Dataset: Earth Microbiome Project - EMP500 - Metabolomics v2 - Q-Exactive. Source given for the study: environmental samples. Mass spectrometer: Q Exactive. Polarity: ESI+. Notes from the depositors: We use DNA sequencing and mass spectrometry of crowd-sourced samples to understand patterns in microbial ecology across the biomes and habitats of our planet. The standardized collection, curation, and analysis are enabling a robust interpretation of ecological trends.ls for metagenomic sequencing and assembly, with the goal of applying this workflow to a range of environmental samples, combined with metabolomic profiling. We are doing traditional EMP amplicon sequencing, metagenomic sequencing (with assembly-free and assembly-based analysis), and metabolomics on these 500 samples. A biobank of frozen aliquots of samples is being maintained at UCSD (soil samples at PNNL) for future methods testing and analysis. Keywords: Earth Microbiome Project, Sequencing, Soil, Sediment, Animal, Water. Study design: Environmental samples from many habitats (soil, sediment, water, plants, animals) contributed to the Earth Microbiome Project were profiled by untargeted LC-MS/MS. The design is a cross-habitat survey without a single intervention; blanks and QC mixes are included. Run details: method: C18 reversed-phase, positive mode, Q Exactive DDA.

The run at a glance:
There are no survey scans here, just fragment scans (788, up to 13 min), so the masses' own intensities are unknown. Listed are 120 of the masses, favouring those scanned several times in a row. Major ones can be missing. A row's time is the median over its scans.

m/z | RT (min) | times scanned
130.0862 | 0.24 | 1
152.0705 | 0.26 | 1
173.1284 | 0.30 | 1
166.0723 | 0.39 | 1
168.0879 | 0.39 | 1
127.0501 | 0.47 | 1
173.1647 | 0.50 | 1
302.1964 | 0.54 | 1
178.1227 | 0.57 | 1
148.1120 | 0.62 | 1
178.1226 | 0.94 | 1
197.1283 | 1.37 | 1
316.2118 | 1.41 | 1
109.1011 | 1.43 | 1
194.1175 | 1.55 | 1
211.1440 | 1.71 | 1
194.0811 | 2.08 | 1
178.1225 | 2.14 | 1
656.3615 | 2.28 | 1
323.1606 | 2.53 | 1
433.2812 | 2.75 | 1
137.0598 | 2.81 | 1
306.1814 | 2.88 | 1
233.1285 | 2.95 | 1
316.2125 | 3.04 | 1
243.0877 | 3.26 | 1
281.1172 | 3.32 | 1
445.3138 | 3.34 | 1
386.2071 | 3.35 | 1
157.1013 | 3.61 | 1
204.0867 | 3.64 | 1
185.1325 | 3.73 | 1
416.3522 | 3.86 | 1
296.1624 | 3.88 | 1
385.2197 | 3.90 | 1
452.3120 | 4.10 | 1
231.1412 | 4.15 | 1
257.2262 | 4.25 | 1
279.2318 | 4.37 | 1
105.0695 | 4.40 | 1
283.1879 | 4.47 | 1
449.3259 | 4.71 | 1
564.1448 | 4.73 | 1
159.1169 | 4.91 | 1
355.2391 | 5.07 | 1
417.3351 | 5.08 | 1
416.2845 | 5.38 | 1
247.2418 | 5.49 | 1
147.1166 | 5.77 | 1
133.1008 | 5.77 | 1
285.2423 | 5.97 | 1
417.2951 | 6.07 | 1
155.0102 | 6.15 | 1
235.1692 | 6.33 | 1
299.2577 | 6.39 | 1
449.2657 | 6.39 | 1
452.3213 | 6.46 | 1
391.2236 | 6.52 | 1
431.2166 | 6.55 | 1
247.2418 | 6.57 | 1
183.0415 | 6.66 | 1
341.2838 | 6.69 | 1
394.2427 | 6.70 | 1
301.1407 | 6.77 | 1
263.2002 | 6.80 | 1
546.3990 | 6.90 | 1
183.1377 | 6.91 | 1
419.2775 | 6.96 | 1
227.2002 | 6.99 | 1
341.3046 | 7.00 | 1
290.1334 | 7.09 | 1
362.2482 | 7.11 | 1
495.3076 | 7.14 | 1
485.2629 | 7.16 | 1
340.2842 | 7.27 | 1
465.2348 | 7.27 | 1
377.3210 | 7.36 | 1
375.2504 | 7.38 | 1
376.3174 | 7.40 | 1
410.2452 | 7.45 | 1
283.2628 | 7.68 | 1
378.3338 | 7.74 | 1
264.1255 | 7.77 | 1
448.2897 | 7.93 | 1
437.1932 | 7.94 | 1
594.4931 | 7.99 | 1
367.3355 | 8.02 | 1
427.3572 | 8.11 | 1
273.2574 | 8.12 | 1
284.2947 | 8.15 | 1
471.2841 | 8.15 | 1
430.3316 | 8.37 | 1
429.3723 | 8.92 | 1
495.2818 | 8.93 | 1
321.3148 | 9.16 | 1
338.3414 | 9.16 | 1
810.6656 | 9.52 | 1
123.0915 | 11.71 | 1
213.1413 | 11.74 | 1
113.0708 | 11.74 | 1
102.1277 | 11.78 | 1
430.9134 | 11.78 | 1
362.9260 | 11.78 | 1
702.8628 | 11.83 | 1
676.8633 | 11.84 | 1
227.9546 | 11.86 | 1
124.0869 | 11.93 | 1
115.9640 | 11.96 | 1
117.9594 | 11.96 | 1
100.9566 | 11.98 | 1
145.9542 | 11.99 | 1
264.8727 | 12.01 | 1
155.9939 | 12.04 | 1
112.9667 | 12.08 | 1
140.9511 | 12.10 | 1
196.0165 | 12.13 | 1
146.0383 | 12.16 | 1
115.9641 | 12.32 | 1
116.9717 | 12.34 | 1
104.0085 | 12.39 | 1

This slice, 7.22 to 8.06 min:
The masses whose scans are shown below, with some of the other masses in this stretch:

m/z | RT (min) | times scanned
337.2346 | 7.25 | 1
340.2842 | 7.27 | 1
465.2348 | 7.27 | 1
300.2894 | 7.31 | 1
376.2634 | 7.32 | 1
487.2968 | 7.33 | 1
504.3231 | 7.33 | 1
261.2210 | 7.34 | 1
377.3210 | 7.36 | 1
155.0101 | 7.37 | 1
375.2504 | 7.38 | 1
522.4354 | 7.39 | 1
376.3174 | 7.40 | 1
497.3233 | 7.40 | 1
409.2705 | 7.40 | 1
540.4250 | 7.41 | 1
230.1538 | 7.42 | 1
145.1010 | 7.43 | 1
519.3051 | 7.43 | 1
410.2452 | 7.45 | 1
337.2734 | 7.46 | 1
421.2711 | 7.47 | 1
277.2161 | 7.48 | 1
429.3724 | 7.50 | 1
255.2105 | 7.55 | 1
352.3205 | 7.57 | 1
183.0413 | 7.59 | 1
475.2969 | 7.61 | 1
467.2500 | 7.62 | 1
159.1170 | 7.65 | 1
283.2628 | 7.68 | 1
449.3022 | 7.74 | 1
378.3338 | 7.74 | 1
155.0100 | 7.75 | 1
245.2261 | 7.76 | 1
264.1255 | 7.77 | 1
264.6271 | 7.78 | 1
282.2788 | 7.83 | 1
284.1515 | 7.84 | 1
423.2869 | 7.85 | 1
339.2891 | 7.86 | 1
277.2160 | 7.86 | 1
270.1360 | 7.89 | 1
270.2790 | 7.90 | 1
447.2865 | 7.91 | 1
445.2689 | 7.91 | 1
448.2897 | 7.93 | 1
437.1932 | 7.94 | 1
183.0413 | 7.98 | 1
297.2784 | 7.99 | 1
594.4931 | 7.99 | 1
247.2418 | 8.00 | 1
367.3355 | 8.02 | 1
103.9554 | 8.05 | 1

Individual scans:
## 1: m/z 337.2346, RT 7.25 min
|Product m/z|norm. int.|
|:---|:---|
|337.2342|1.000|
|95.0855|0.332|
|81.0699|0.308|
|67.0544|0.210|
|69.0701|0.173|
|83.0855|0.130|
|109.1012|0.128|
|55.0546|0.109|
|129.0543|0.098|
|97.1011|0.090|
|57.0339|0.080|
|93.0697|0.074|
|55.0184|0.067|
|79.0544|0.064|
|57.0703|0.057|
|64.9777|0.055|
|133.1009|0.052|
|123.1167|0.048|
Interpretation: Best ion formula, uncertain: C18H34NaO4+. Estimated probability 0.53.
Peaks:
m/z 337.2342 C18H34NaO4+ precursor
m/z 133.1009 C10H13+
m/z 129.0543 C6H9O3+
m/z 123.1167 C9H15+
m/z 109.1012 C8H13+
m/z 97.1011 C7H13+
m/z 95.0855 C7H11+
m/z 93.0697 C7H9+
m/z 83.0855 C6H11+
m/z 81.0699 C6H9+
m/z 79.0544 C6H7+
m/z 69.0701 C5H9+
m/z 67.0544 C5H7+
m/z 57.0703 C4H9+
m/z 57.0339 C3H5O+
m/z 55.0546 C4H7+
m/z 55.0184 C3H3O+

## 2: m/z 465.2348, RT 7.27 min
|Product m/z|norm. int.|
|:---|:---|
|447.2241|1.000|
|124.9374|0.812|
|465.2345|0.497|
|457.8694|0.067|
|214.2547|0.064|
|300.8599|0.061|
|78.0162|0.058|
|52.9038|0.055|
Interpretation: Best ion formula, uncertain: C28H31F2N2O2+. Estimated probability 0.66.
Possible structures for C28H30F2N2O2 [M+H]+ (probability):
11% CC(=O)NCCc1ccccc1-c1ccc(C2CNCCC2(O)c2ccc(F)c(F)c2)c(C)c1
89% none of these
Peaks:
m/z 465.2345 C28H31F2N2O2+ precursor
m/z 447.2241 C28H29F2N2O+ (H2O lost)

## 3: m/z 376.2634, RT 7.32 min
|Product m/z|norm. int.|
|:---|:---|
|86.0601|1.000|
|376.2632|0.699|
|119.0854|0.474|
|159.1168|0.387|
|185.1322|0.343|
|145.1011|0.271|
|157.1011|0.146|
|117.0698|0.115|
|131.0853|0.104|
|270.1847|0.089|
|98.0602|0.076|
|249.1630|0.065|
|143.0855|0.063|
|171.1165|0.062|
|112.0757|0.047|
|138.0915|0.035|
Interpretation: Best ion formula, uncertain: C26H34NO+. Estimated probability 0.58.
Peaks:
m/z 376.2632 C26H34NO+ precursor
m/z 270.1847 C18H24NO+ (C8H10 lost)
m/z 249.1630 C19H21+ (C7H13NO lost)
m/z 185.1322 C14H17+ (C12H17NO lost)
m/z 171.1165 C13H15+
m/z 159.1168 C12H15+
m/z 157.1011 C12H13+
m/z 145.1011 C11H13+
m/z 143.0855 C11H11+
m/z 131.0853 C10H11+
m/z 119.0854 C9H11+
m/z 117.0698 C9H9+
m/z 112.0757 C6H10NO+
m/z 98.0602 C5H8NO+
m/z 86.0601 C4H8NO+

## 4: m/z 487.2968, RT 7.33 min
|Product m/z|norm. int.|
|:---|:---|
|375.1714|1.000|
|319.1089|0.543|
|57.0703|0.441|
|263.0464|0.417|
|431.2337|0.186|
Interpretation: [M+H]+ of C29H43O4P; best candidate, uncertain: CC(C)(C)c1cc2c(c(C(C)(C)C)c1)OP(=O)(O)Oc1c(cc(C(C)(C)C)cc1C(C)(C)C)C2. Estimated probability 0.53. Likely class: Organic phosphoric acids and derivatives.
Possible structures for C29H43O4P [M+H]+ (probability):
53% CC(C)(C)c1cc2c(c(C(C)(C)C)c1)OP(=O)(O)Oc1c(cc(C(C)(C)C)cc1C(C)(C)C)C2
4% CC(C)(C)c1ccc2c(C(C)(C)C)c1Cc1c(C(C)(C)C)ccc(c1C(C)(C)C)OP(=O)(O)O2
4% COP1(=O)Oc2c(cc(C(C)(C)C)cc2C(C)(C)C)-c2cc(C(C)(C)C)cc(C(C)(C)C)c2O1
4% CC(C)(C)c1cc2c(c(C(C)(C)C)c1)Cc1c(cc(C(C)(C)C)cc1C(C)(C)C)OP(=O)(O)O2
35% none of these
Peaks:
m/z 431.2337 C25H36O4P+ (C4H8 lost)
m/z 375.1714 C21H28O4P+ (C8H16 lost)
m/z 319.1089 C17H20O4P+ (C12H24 lost)
m/z 263.0464 C13H12O4P+
m/z 57.0703 C4H9+

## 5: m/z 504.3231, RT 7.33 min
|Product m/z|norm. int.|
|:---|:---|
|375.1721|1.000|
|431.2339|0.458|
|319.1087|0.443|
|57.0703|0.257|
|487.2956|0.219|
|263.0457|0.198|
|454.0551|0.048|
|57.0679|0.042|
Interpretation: Appears at about the same time as scan 4, and together they fit one molecule, C29H43O4P, as [M+H]+ there and [M+NH4]+ here. [M+NH4]+ of C29H43O4P; best candidate, uncertain: CC(C)(C)c1cc2c(c(C(C)(C)C)c1)OP(=O)(O)Oc1c(cc(C(C)(C)C)cc1C(C)(C)C)C2. Estimated probability 0.63.
Possible structures for C29H43O4P [M+NH4]+ (probability):
63% CC(C)(C)c1cc2c(c(C(C)(C)C)c1)OP(=O)(O)Oc1c(cc(C(C)(C)C)cc1C(C)(C)C)C2
37% none of these
Peaks:
m/z 487.2956 C29H44O4P+ (NH3 lost)
m/z 431.2339 C25H36O4P+ (C4H11N lost)
m/z 375.1721 C21H28O4P+ (C8H19N lost)
m/z 319.1087 C17H20O4P+ (C12H27N lost)
m/z 263.0457 C13H12O4P+
m/z 57.0703 C4H9+

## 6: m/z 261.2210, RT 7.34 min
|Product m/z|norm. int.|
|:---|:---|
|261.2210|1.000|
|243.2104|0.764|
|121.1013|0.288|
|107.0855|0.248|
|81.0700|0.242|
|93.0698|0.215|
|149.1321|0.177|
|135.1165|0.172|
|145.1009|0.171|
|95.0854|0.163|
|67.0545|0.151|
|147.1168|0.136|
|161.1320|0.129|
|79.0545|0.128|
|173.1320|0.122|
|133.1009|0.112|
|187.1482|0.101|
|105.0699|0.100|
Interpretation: A weak lead: FA 18:3, C18H30O2, [M+H-H2O]+. Estimated probability 0.53.
Peaks:
m/z 261.2210 C18H29O+ precursor
m/z 243.2104 C18H27+ (H2O lost)
m/z 187.1482 C14H19+ (C4H10O lost)
m/z 173.1320 C13H17+ (C5H12O lost)
m/z 161.1320 C12H17+ (C6H12O lost)
m/z 149.1321 C11H17+ (C7H12O lost)
m/z 147.1168 C11H15+ (C7H14O lost)
m/z 145.1009 C11H13+ (C7H16O lost)
m/z 135.1165 C10H15+ (C8H14O lost)
m/z 133.1009 C10H13+ (C8H16O lost)
m/z 121.1013 C9H13+ (C9H16O lost)
m/z 107.0855 C8H11+ (C10H18O lost)
m/z 105.0699 C8H9+ (C10H20O lost)
m/z 95.0854 C7H11+ (C11H18O lost)
m/z 93.0698 C7H9+ (C11H20O lost)
m/z 81.0700 C6H9+ (C12H20O lost)
m/z 79.0545 C6H7+ (C12H22O lost)
m/z 67.0545 C5H7+ (C13H22O lost)

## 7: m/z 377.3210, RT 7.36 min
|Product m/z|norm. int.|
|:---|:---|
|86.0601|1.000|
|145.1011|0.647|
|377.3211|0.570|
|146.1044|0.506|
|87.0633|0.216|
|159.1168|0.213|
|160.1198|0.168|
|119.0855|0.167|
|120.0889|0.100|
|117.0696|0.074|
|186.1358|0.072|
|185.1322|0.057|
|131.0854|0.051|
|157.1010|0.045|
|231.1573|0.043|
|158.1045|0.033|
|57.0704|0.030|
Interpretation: Best ion formula, uncertain: C28H41+. A better scan would help confirm this.

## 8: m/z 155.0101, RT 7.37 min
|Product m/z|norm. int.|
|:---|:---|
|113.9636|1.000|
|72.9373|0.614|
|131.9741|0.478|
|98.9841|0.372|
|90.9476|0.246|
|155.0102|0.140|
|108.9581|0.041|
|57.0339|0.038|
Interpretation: The ion is C3H8O5P+. Some main peaks are unassigned, so the spectrum may be mixed.

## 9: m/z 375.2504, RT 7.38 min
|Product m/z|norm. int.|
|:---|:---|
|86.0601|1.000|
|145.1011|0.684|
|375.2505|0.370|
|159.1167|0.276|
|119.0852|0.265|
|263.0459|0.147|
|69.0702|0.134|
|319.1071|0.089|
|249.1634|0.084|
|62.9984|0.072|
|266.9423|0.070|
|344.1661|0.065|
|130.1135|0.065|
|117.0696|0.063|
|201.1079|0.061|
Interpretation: C21H36NaO4+; most likely C21H36O4 as [M+Na]+. No structure assigned. A better scan would help confirm this. Estimated probability 0.71.
Peaks:
m/z 375.2505 C21H36NaO4+ precursor
m/z 159.1167 C12H15+
m/z 145.1011 C11H13+
m/z 119.0852 C9H11+
m/z 117.0696 C9H9+
m/z 69.0702 C5H9+

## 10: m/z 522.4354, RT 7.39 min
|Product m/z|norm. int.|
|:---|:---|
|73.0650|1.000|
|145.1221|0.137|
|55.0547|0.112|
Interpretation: Best ion formula, uncertain: C28H60NO7+. Another ion of the same compound would help confirm this. Estimated probability 0.82.
Peaks:
m/z 145.1221 C8H17O2+
m/z 73.0650 C4H9O+
m/z 55.0547 C4H7+

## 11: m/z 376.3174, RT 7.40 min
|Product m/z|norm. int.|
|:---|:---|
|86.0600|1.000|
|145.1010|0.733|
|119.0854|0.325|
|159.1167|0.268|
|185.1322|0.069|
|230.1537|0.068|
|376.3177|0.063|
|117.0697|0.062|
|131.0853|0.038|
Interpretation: Candidate ion formulas, none certain: C19H42N3O4+, score 0.13. Fragments with one fitting formula: 159.1167 C12H15+, 145.1010 C11H13+, 119.0854 C9H11+, 117.0697 C9H9+, 86.0600 C4H8NO+.

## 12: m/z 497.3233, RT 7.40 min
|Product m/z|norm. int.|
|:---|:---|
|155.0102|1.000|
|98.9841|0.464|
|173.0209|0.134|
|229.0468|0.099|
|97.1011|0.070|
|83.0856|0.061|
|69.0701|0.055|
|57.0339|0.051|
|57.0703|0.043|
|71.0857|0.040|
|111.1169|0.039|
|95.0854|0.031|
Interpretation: [M+H]+ of LPG O-18:1, C24H49O8P. Estimated probability 0.95.
Peaks:
m/z 229.0468 C6H14O7P+
m/z 173.0209 C3H10O6P+
m/z 155.0102 C3H8O5P+
m/z 98.9841 H4O4P+
m/z 97.1011 C7H13+
m/z 83.0856 C6H11+
m/z 71.0857 C5H11+
m/z 69.0701 C5H9+
m/z 57.0703 C4H9+
m/z 57.0339 C3H5O+

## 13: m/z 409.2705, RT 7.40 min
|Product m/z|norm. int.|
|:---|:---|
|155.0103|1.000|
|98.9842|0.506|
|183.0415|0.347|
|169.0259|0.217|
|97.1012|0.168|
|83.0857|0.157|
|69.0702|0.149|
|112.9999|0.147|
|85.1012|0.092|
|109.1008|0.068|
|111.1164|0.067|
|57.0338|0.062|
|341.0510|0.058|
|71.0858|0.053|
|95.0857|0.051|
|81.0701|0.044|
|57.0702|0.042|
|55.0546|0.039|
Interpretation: Best ion formula, uncertain: C20H42O6P+. Estimated probability 0.81.
Peaks:
m/z 183.0415 C5H12O5P+
m/z 169.0259 C4H10O5P+
m/z 155.0103 C3H8O5P+
m/z 112.9999 CH6O4P+
m/z 111.1164 C8H15+
m/z 109.1008 C8H13+
m/z 98.9842 H4O4P+
m/z 97.1012 C7H13+
m/z 95.0857 C7H11+
m/z 85.1012 C6H13+
m/z 83.0857 C6H11+
m/z 81.0701 C6H9+
m/z 71.0858 C5H11+
m/z 69.0702 C5H9+
m/z 57.0702 C4H9+
m/z 57.0338 C3H5O+

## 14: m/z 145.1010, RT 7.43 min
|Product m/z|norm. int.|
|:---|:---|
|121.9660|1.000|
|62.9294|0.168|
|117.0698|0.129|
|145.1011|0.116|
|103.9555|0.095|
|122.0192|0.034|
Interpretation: The ion is C11H13+. A better scan would help confirm this. Some main peaks are unassigned, so the spectrum may be mixed.

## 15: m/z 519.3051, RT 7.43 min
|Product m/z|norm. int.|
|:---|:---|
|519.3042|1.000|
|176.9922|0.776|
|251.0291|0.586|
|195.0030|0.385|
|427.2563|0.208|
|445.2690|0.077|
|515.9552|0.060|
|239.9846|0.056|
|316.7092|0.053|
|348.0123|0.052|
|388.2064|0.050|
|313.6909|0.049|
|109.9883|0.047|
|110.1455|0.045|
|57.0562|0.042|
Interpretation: Appears at about the same time as scan 12, and the two masses fit one molecule, C24H49O8P, as [M+H]+ there and [M+Na]+ here. A weak lead: LPG O-18:1, C24H49O8P, [M+Na]+. Estimated probability 0.52.
Peaks:
m/z 519.3042 C24H49NaO8P+ precursor
m/z 445.2690 C21H43NaO6P+ (C3H6O2 lost)
m/z 251.0291 C6H13NaO7P+
m/z 195.0030 C3H9NaO6P+
m/z 176.9922 C3H7NaO5P+

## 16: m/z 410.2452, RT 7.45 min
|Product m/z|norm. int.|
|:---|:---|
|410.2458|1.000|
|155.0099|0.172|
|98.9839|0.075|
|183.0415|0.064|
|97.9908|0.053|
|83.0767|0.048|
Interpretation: The ion is C27H33NNaO+. Another ion of the same compound would help confirm this.

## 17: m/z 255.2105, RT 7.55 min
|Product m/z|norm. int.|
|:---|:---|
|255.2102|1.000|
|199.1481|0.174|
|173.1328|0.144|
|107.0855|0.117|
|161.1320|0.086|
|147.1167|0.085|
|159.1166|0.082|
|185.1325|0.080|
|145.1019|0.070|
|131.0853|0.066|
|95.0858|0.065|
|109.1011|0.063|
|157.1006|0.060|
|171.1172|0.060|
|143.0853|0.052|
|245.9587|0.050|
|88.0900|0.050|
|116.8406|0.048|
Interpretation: The ion is C19H27+. Estimated probability 1.00.
Possible structures (probability):
20% Androsterone, CC12CCC3C(CCC4CC(O)CCC43C)C1CCC2=O as [M+H-2H2O]+
9% C=C(C)C=CC=C(C)C=CC1=C(C)CC(O)CC1(C)C as [M+H-H2O]+
71% none of these
Peaks:
m/z 255.2102 C19H27+ precursor
m/z 199.1481 C15H19+ (C4H8 lost)
m/z 185.1325 C14H17+ (C5H10 lost)
m/z 173.1328 C13H17+ (C6H10 lost)
m/z 171.1172 C13H15+ (C6H12 lost)
m/z 161.1320 C12H17+ (C7H10 lost)
m/z 159.1166 C12H15+ (C7H12 lost)
m/z 157.1006 C12H13+ (C7H14 lost)
m/z 147.1167 C11H15+ (C8H12 lost)
m/z 145.1019 C11H13+ (C8H14 lost)
m/z 143.0853 C11H11+ (C8H16 lost)
m/z 131.0853 C10H11+ (C9H16 lost)
m/z 109.1011 C8H13+ (C11H14 lost)
m/z 107.0855 C8H11+ (C11H16 lost)
m/z 95.0858 C7H11+ (C12H16 lost)

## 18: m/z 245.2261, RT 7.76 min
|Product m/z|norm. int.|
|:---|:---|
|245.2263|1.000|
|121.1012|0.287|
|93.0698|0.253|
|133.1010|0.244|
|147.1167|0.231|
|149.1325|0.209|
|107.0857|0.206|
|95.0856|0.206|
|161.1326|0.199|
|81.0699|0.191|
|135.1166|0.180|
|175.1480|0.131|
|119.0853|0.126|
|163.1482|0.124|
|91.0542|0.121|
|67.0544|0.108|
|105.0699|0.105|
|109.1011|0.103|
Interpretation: The ion is C18H29+. Estimated probability 1.00.
Peaks:
m/z 245.2263 C18H29+ precursor
m/z 175.1480 C13H19+ (C5H10 lost)
m/z 163.1482 C12H19+ (C6H10 lost)
m/z 161.1326 C12H17+ (C6H12 lost)
m/z 149.1325 C11H17+ (C7H12 lost)
m/z 147.1167 C11H15+ (C7H14 lost)
m/z 135.1166 C10H15+ (C8H14 lost)
m/z 133.1010 C10H13+ (C8H16 lost)
m/z 121.1012 C9H13+ (C9H16 lost)
m/z 119.0853 C9H11+ (C9H18 lost)
m/z 109.1011 C8H13+ (C10H16 lost)
m/z 107.0857 C8H11+ (C10H18 lost)
m/z 105.0699 C8H9+ (C10H20 lost)
m/z 95.0856 C7H11+ (C11H18 lost)
m/z 93.0698 C7H9+ (C11H20 lost)
m/z 91.0542 C7H7+ (C11H22 lost)
m/z 81.0699 C6H9+ (C12H20 lost)
m/z 67.0544 C5H7+ (C13H22 lost)

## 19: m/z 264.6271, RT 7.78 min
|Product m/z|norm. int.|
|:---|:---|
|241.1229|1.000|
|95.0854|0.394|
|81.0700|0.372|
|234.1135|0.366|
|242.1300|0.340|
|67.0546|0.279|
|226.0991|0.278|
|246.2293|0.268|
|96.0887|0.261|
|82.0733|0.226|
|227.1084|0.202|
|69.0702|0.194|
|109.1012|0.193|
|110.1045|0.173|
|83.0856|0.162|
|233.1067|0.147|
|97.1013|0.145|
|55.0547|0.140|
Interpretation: Fragments with one fitting formula: 55.0547 C4H7+.

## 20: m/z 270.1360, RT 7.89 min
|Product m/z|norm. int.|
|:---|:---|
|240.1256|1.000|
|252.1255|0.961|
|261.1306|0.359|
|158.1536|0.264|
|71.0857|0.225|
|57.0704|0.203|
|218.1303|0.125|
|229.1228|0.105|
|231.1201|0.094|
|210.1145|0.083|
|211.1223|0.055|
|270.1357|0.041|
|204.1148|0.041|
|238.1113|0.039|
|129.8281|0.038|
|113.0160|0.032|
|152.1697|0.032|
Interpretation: Mass differences fit H2O to 252.1255, CH2O to 240.1256. Fragments with one fitting formula: 158.1536 C9H20NO+, 71.0857 C5H11+, 57.0704 C4H9+.

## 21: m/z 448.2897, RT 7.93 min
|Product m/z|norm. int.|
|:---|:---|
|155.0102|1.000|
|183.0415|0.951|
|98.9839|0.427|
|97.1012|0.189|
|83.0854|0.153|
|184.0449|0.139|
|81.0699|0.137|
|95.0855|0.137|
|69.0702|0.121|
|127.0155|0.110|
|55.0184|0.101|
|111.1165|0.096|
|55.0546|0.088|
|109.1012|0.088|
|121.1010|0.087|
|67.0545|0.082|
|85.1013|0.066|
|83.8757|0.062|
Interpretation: Fragments with one fitting formula: 121.1010 C9H13+, 111.1165 C8H15+, 109.1012 C8H13+, 97.1012 C7H13+, 95.0855 C7H11+, 85.1013 C6H13+, 83.0854 C6H11+, 81.0699 C6H9+, 69.0702 C5H9+, 67.0545 C5H7+, 55.0546 C4H7+.

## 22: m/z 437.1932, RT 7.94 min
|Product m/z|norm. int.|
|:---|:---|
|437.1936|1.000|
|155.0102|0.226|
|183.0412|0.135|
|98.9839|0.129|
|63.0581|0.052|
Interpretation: Best ion formula, uncertain: C24H30NaO6+. A better scan would help confirm this. Estimated probability 0.70.
Peaks:
m/z 437.1936 C24H30NaO6+ precursor
m/z 183.0412 C10H8NaO2+

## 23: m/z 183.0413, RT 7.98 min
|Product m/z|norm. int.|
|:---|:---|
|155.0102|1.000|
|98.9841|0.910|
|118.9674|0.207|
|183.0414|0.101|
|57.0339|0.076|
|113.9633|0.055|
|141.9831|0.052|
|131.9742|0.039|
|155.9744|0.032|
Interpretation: C5H12O5P+; most likely C5H11O5P as [M+H]+. No structure assigned. Estimated probability 0.83.
Possible structures for C5H11O5P [M+H]+ (probability):
20% ethyl oxiran-2-ylmethyl hydrogen phosphate, CCOP(=O)(O)OCC1CO1
9% CCOP1(=O)OCC(CO)O1 (in silico)
3% CCOP1(=O)OCC(O)CO1 (in silico)
68% none of these
Peaks:
m/z 183.0414 C5H12O5P+ precursor
m/z 155.0102 C3H8O5P+ (C2H4 lost)
m/z 98.9841 H4O4P+ (C5H8O lost)
m/z 57.0339 C3H5O+ (C2H7O4P lost)

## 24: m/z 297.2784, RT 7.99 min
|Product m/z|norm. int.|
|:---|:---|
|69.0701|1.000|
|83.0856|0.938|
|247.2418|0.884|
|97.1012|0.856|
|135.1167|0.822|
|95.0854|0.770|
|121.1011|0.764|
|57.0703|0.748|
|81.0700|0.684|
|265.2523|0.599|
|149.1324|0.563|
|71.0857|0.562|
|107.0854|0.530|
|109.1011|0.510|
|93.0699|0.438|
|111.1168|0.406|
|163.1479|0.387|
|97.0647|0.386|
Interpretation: A weak lead: FA 18:1 methyl ester, C19H36O2, [M+H]+. Estimated probability 0.65.
Peaks:
m/z 265.2523 C18H33O+ (CH4O lost)
m/z 247.2418 C18H31+
m/z 163.1479 C12H19+
m/z 149.1324 C11H17+
m/z 135.1167 C10H15+
m/z 121.1011 C9H13+
m/z 111.1168 C8H15+ (C11H22O2 lost)
m/z 109.1011 C8H13+ (C11H24O2 lost)
m/z 107.0854 C8H11+
m/z 97.1012 C7H13+
m/z 97.0647 C6H9O+
m/z 95.0854 C7H11+
m/z 93.0699 C7H9+
m/z 83.0856 C6H11+
m/z 81.0700 C6H9+
m/z 71.0857 C5H11+
m/z 69.0701 C5H9+
m/z 57.0703 C4H9+

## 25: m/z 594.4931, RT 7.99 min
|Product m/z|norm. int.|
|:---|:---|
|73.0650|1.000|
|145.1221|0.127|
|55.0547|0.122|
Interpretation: Best ion formula, uncertain: C32H68NO8+. Estimated probability 0.52.
Possible structures for C32H64O8 [M+NH4]+ (probability):
32% 1,6,11,16,21,26,31,36-octaoxacyclotetracontane, C1CCOCCCCOCCCCOCCCCOCCCCOCCCCOCCCCOCCCCOC1
68% none of these
Peaks:
m/z 145.1221 C8H17O2+
m/z 73.0650 C4H9O+
m/z 55.0547 C4H7+

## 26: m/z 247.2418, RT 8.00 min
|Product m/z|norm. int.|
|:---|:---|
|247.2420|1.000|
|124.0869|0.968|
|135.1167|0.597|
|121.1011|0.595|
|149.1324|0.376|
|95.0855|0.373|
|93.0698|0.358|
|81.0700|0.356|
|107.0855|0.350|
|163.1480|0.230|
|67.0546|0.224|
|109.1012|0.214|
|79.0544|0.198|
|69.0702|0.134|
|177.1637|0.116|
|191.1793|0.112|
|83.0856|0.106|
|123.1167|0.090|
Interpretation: The ion is C18H31+. Estimated probability 1.00.
Peaks:
m/z 247.2420 C18H31+ precursor
m/z 191.1793 C14H23+ (C4H8 lost)
m/z 177.1637 C13H21+ (C5H10 lost)
m/z 163.1480 C12H19+ (C6H12 lost)
m/z 149.1324 C11H17+ (C7H14 lost)
m/z 135.1167 C10H15+ (C8H16 lost)
m/z 123.1167 C9H15+ (C9H16 lost)
m/z 121.1011 C9H13+ (C9H18 lost)
m/z 109.1012 C8H13+ (C10H18 lost)
m/z 107.0855 C8H11+ (C10H20 lost)
m/z 95.0855 C7H11+ (C11H20 lost)
m/z 93.0698 C7H9+ (C11H22 lost)
m/z 83.0856 C6H11+ (C12H20 lost)
m/z 81.0700 C6H9+ (C12H22 lost)
m/z 79.0544 C6H7+ (C12H24 lost)
m/z 69.0702 C5H9+ (C13H22 lost)
m/z 67.0546 C5H7+ (C13H24 lost)

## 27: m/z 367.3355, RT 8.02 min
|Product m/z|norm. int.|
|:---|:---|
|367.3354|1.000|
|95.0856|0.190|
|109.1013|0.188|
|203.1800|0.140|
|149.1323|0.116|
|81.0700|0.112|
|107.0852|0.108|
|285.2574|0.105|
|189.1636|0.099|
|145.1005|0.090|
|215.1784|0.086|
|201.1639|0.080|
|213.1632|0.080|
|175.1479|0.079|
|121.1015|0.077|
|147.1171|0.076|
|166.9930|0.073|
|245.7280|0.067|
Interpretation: The ion is C27H43+. Estimated probability 0.92. Likely class: Steroids and steroid derivatives.
Possible structures for C27H46O2 [M+H-2H2O]+ (probability):
6% 24-ketocholestanol, CC(C)C(=O)CCC(C)C1CCC2C3CCC4CC(O)CCC4(C)C3CCC12C
4% 26-hydroxycholesterol, CC(CO)CCCC(C)C1CCC2C3CC=C4CC(O)CCC4(C)C3CCC12C
90% none of these
Peaks:
m/z 367.3354 C27H43+ precursor
m/z 285.2574 C21H33+ (C6H10 lost)
m/z 215.1784 C16H23+ (C11H20 lost)
m/z 213.1632 C16H21+ (C11H22 lost)
m/z 203.1800 C15H23+ (C12H20 lost)
m/z 201.1639 C15H21+ (C12H22 lost)
m/z 189.1636 C14H21+ (C13H22 lost)
m/z 175.1479 C13H19+ (C14H24 lost)
m/z 149.1323 C11H17+
m/z 147.1171 C11H15+
m/z 145.1005 C11H13+
m/z 121.1015 C9H13+
m/z 109.1013 C8H13+
m/z 107.0852 C8H11+
m/z 95.0856 C7H11+
m/z 81.0700 C6H9+

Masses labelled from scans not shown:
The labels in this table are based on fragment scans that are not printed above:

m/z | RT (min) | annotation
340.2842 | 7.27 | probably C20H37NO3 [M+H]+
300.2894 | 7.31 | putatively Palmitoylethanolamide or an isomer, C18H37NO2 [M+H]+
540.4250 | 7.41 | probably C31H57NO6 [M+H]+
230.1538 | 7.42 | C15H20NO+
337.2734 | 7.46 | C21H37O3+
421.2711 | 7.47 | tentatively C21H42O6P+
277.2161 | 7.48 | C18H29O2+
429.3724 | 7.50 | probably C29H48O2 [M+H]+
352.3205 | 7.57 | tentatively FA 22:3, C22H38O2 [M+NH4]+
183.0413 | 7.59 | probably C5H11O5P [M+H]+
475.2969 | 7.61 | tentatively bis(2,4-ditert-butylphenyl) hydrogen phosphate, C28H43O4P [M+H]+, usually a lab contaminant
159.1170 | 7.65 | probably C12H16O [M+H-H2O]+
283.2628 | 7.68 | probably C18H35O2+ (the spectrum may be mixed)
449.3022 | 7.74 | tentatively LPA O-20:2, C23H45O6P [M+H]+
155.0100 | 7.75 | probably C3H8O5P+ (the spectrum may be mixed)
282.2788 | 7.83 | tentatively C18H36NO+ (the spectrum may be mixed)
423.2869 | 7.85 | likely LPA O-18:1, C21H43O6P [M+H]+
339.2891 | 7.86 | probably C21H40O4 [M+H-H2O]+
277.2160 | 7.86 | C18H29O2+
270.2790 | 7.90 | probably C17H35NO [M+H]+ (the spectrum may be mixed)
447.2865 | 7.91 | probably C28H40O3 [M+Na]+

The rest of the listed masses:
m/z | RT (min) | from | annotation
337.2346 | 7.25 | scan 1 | tentatively C18H34NaO4+
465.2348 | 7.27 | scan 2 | tentatively C28H31F2N2O2+
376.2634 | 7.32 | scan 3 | tentatively C26H34NO+
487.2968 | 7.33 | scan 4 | tentatively CC(C)(C)c1cc2c(c(C(C)(C)C)c1)OP(=O)(O)Oc1c(cc(C(C)(C)C)cc1C(C)(C)C)C2, C29H43O4P [M+H]+, usually a lab contaminant
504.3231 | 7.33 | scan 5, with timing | probably [M+NH4]+ of the molecule that gives 487.2968 (C29H43O4P), usually a lab contaminant
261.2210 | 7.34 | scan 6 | tentatively FA 18:3, C18H30O2 [M+H-H2O]+
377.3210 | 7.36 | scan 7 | tentatively C28H41+
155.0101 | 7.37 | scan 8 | probably C3H8O5P+ (the spectrum may be mixed)
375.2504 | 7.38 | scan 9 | probably C21H36O4 [M+Na]+
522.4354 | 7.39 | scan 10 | tentatively C28H60NO7+
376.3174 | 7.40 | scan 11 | unassigned
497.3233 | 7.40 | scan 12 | LPG O-18:1, C24H49O8P [M+H]+
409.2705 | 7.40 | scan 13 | tentatively C20H42O6P+
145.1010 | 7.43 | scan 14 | probably C11H13+ (the spectrum may be mixed)
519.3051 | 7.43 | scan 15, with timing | probably [M+Na]+ of the molecule that gives 497.3233 (LPG O-18:1)
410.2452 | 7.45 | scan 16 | probably C27H33NNaO+
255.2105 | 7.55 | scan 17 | C19H27+
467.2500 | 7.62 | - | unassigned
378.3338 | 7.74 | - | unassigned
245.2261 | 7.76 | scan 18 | C18H29+
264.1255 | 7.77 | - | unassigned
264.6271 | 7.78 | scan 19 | unassigned
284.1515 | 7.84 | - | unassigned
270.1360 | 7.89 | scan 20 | unassigned
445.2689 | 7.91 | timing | probably [M+Na]+ of the molecule that gives 423.2869 (likely LPA O-18:1)
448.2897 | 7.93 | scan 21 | unassigned
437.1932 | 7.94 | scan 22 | tentatively C24H30NaO6+
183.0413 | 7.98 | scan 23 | probably C5H11O5P [M+H]+
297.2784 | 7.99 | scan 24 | tentatively FA 18:1 methyl ester, C19H36O2 [M+H]+
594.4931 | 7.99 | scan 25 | tentatively C32H68NO8+
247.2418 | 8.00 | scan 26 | C18H31+
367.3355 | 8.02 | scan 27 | C27H43+
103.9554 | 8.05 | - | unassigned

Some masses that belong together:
- At 7.33 min, 2 masses probably come from one molecule, tentatively CC(C)(C)c1cc2c(c(C(C)(C)C)c1)OP(=O)(O)Oc1c(cc(C(C)(C)C)cc1C(C)(C)C)C2 (C29H43O4P), usually a lab contaminant: 487.2968 [M+H]+ and 504.3231 [M+NH4]+.
- At 7.40 min, 2 masses probably come from one molecule, LPG O-18:1 (C24H49O8P): 497.3233 [M+H]+ and 519.3051 [M+Na]+.
- At 7.85 min, 2 masses probably come from one molecule, likely LPA O-18:1 (C21H43O6P): 423.2869 [M+H]+ and 445.2689 [M+Na]+.